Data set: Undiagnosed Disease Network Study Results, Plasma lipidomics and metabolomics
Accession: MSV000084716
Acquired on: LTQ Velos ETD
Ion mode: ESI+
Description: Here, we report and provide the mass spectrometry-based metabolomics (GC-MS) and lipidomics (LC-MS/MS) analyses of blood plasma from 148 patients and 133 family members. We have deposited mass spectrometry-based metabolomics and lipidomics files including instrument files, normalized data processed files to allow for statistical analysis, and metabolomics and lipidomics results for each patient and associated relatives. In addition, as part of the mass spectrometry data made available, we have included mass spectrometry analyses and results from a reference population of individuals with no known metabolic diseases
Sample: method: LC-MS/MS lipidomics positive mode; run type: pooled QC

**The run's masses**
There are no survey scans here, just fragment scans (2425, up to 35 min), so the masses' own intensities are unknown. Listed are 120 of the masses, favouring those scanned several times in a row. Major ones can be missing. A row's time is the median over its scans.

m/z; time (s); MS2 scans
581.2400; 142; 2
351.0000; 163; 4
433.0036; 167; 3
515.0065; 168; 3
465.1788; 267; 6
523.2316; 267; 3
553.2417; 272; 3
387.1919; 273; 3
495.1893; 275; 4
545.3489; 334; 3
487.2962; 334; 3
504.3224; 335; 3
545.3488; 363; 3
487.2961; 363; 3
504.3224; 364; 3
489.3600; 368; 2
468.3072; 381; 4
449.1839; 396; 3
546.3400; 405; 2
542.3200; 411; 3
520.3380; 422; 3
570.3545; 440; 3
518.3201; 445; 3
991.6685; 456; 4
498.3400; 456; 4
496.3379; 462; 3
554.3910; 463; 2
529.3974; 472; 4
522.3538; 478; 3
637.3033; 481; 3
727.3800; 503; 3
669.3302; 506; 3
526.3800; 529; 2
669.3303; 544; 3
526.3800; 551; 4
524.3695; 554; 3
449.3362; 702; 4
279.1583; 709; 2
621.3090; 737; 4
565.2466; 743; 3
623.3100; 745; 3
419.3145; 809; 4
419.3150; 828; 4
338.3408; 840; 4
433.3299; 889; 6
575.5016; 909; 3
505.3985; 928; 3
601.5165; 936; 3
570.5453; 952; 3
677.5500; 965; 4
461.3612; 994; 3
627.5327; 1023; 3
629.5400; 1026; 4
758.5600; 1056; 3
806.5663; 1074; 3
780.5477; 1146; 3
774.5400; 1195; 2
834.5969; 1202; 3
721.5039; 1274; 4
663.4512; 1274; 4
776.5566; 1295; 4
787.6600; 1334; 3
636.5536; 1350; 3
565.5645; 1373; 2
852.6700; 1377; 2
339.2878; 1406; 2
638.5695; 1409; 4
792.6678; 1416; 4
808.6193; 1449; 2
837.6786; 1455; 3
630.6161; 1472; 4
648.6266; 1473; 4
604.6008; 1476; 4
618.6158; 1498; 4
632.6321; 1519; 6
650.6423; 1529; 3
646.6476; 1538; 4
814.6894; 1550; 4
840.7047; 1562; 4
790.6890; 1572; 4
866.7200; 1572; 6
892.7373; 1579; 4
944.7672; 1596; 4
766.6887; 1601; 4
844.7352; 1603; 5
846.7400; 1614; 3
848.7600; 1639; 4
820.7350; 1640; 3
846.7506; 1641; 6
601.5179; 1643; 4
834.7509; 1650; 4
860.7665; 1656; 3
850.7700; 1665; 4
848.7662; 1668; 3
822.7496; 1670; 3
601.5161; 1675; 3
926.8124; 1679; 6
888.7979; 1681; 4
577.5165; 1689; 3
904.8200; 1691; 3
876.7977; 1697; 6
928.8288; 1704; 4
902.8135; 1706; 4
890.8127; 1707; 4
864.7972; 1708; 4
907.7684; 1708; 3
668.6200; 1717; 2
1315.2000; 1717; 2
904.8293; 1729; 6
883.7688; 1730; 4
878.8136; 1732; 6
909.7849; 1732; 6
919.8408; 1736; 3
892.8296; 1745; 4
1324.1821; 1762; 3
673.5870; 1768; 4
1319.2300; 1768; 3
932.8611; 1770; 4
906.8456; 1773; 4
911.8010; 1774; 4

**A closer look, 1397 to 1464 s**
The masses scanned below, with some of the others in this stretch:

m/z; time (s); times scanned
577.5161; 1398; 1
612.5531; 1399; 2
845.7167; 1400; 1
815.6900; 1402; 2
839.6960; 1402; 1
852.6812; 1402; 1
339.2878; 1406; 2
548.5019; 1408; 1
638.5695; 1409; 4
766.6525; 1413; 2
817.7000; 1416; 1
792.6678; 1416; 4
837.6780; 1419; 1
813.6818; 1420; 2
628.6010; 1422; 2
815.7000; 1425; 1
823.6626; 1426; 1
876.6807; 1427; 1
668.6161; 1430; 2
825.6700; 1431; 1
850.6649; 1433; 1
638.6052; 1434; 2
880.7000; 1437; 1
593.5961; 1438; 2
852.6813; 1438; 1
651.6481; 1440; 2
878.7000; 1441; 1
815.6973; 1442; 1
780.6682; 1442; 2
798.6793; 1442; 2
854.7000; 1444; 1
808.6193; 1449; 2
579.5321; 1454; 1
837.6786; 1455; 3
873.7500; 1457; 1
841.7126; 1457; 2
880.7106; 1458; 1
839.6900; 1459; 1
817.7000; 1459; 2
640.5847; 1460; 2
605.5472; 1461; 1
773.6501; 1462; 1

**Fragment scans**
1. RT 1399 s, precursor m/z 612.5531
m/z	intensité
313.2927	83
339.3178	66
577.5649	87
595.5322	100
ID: Ion formula probably C37H74NO5+. This scan alone may not settle the call. Some main peaks are unassigned, so the spectrum may be mixed.

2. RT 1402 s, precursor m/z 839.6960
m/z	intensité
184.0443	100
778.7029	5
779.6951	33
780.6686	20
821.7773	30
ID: The ion is C49H96N2O6P+. This scan alone may not settle the call.

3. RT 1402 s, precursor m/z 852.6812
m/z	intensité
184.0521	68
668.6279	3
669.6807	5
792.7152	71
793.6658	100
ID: A weak lead: PC O-42:4, C50H94NO7P, [M+H]+. This scan alone may not settle the call.
Peak formulas, by exact mass:
  793.6658 C48H92NO5P+•

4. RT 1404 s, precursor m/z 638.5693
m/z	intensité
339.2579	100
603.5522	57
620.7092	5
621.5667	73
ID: The ion is C39H76NO5+. This scan alone may not settle the call.

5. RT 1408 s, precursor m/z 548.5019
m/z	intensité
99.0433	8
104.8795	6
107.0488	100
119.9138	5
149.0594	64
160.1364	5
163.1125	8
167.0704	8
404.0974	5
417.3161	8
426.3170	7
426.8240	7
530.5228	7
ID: Likely Irganox 1076, CCCCCCCCCCCCCCCCCCOC(=O)CCc1cc(C(C)(C)C)c(O)c(C(C)(C)C)c1 or a close isomer (C35H62O3, [M+NH4]+). Likely class: Fatty Acyls.
Possible structures for C35H62O3 [M+NH4]+ (probability):
  Irganox 1076, CCCCCCCCCCCCCCCCCCOC(=O)CCc1cc(C(C)(C)C)c(O)c(C(C)(C)C)c1: 0.39
  docosyl 3-(3-tert-butyl-4-hydroxyphenyl)propanoate, CCCCCCCCCCCCCCCCCCCCCCOC(=O)CCc1ccc(O)c(C(C)(C)C)c1: 0.13
  hexacosyl 3-(4-hydroxyphenyl)propanoate, CCCCCCCCCCCCCCCCCCCCCCCCCCOC(=O)CCc1ccc(O)cc1: 0.07
  CCCCCCCCCCCCCCC(CCC)OC(=O)CCc1cc(C(C)(C)C)c(O)c(C(C)(C)C)c1: 0.04
  CCCCCCCCCCCC(CCCCCC)OC(=O)CCc1cc(C(C)(C)C)c(O)c(C(C)(C)C)c1: 0.04
  not listed: 0.33
Peak formulas, by exact mass:
  167.0704 C9H11O3+
  149.0594 C9H9O2+
  107.0488 C7H7O+
  99.0433 C5H7O2+

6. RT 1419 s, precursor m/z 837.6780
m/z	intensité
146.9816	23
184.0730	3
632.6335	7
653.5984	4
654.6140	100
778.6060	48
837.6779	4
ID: Probably SM 42:1;O2, C47H95N2O6P, as [M+Na]+.
Peak formulas, by exact mass:
  837.6779 C47H95N2NaO6P+ precursor
  778.6060 C44H86NNaO6P+ loss of C3H9N
  632.6335 C42H82NO2+
  146.9816 C2H5NaO4P+

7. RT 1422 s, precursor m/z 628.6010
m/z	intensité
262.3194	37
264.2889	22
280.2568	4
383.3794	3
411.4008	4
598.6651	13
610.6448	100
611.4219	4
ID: The ion is C42H78NO2+. This scan alone may not settle the call. Some main peaks are unassigned, so the spectrum may be mixed.

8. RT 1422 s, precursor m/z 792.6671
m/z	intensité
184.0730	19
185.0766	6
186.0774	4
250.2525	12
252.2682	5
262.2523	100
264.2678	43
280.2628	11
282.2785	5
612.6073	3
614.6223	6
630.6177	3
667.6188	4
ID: A weak lead: HexCer 42:2;O2, C48H91NO8, [M+H-H2O]+.
Peak formulas, by exact mass:
  614.6223 C42H80NO+
  282.2785 C18H36NO+
  280.2628 C18H34NO+
  264.2678 C18H34N+
  262.2523 C18H32N+
  252.2682 C17H34N+
  250.2525 C17H32N+

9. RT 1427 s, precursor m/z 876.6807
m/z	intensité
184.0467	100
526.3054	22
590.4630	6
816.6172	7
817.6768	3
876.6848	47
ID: Ion formula probably C52H95NO7P+. This scan alone may not settle the call.

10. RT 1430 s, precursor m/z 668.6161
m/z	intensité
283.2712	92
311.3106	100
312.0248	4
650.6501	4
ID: Ion formula probably C41H82NO5+. This scan alone may not settle the call. Some main peaks are unassigned, so the spectrum may be mixed.

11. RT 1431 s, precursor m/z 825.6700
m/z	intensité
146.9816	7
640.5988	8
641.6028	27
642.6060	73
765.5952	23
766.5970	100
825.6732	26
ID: A weak lead: SM 41:1;O2, C46H93N2O6P, [M+Na]+. What was isolated is the M+2 isotope of that ion.

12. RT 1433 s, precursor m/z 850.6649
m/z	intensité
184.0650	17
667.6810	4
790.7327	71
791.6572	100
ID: Ion formula probably C50H93NO7P+. This scan alone may not settle the call.

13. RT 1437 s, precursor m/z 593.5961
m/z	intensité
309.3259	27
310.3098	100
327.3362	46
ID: Likely CCCCCCCCCCCCCCCCCC(=O)NCCNC(=O)CCCCCCCCCCCCCCCCC or a close isomer (C38H76N2O2, [M+H]+). Likely class: Fatty Acyls.
Peak formulas, by exact mass:
  327.3362 C20H43N2O+
  310.3098 C20H40NO+
  309.3259 C20H41N2+

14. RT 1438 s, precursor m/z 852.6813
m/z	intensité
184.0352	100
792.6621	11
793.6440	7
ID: Ion formula probably C50H95NO7P+. This scan alone may not settle the call.

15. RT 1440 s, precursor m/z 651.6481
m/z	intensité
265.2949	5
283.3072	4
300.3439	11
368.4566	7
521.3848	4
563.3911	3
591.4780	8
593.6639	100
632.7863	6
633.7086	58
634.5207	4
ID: Likely inorganic or metal-containing ion. This scan alone may not settle the call.

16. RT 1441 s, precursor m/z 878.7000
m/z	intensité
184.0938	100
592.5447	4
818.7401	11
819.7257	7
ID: Ion formula probably C52H97NO7P+. This scan alone may not settle the call.

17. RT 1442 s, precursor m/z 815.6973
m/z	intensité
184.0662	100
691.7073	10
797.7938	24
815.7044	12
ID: Ion formula probably C47H96N2O6P+.

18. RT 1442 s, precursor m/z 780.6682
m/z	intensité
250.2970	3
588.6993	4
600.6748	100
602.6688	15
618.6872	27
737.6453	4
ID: The ion is C47H90NO7+. This scan alone may not settle the call.

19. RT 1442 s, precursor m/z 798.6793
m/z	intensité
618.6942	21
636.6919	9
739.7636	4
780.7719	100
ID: The ion is C47H92NO8+. This scan alone may not settle the call. Some main peaks are unassigned, so the spectrum may be mixed.

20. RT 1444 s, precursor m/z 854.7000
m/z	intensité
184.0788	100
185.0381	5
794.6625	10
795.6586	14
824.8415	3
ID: Ion formula probably C50H97NO7P+. This scan alone may not settle the call. Some main peaks are unassigned, so the spectrum may be mixed.

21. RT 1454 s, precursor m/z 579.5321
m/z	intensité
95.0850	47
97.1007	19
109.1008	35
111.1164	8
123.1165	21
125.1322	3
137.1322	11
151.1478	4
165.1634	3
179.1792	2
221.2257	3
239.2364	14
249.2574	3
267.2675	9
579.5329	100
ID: Ion formula probably C37H71O4+.
Peak formulas, by exact mass:
  579.5329 C37H71O4+ precursor
  267.2675 C18H35O+
  249.2574 C18H33+
  239.2364 C16H31O+
  221.2257 C16H29+
  165.1634 C12H21+
  151.1478 C11H19+
  137.1322 C10H17+
  125.1322 C9H17+
  123.1165 C9H15+
  111.1164 C8H15+
  109.1008 C8H13+
  97.1007 C7H13+
  95.0850 C7H11+

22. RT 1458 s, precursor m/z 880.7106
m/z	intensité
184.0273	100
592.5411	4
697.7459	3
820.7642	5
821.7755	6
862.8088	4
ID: Ion formula probably C52H99NO7P+. Likely class: Glycerophospholipids. This scan alone may not settle the call.
Peak formulas, by exact mass:
  184.0273 C8H9O3P+•

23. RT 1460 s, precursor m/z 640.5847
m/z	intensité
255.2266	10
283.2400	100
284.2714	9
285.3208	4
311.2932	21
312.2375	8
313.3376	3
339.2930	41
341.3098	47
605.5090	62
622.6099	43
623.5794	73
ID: The ion is C39H78NO5+.

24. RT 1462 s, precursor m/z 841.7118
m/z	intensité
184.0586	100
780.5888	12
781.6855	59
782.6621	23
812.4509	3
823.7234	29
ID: Ion formula probably C49H98N2O6P+. This scan alone may not settle the call.

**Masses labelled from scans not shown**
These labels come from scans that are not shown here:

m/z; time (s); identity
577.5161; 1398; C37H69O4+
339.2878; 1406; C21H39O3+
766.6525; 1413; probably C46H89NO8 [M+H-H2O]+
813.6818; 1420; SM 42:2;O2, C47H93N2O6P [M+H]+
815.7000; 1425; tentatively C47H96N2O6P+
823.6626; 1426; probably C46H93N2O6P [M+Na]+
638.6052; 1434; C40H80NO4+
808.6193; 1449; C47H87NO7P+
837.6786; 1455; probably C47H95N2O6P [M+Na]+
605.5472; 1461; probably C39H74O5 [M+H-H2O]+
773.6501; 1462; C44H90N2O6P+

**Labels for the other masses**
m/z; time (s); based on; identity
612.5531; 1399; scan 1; tentatively C37H74NO5+ (the spectrum may be mixed)
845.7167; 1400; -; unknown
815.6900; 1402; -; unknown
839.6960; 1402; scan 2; probably C49H96N2O6P+
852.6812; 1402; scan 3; tentatively PC O-42:4, C50H94NO7P [M+H]+
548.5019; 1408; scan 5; likely Irganox 1076 or an isomer, C35H62O3 [M+NH4]+, usually a lab contaminant
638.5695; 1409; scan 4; probably C39H76NO5+
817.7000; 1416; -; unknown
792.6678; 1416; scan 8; tentatively HexCer 42:2;O2, C48H91NO8 [M+H-H2O]+
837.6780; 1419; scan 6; likely SM 42:1;O2, C47H95N2O6P [M+Na]+
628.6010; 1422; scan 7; probably C42H78NO2+ (the spectrum may be mixed)
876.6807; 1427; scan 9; tentatively C52H95NO7P+
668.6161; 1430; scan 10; tentatively C41H82NO5+ (the spectrum may be mixed)
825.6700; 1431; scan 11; perhaps an isotope peak of C46H93N2NaO6P+
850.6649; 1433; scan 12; tentatively C50H93NO7P+
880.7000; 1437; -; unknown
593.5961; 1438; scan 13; likely CCCCCCCCCCCCCCCCCC(=O)NCCNC(=O)CCCCCCCCCCCCCCCCC or an isomer, C38H76N2O2 [M+H]+, usually a lab contaminant
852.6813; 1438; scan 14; tentatively C50H95NO7P+
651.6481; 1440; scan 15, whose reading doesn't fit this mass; unknown
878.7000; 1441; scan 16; tentatively C52H97NO7P+
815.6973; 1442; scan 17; tentatively C47H96N2O6P+
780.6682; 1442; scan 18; probably C47H90NO7+
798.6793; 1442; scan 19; probably C47H92NO8+ (the spectrum may be mixed)
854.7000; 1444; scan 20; tentatively C50H97NO7P+ (the spectrum may be mixed)
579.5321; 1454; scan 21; tentatively C37H71O4+
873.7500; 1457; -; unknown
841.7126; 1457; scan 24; tentatively C49H98N2O6P+
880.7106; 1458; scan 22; tentatively C52H99NO7P+
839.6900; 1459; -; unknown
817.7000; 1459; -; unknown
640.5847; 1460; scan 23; probably C39H78NO5+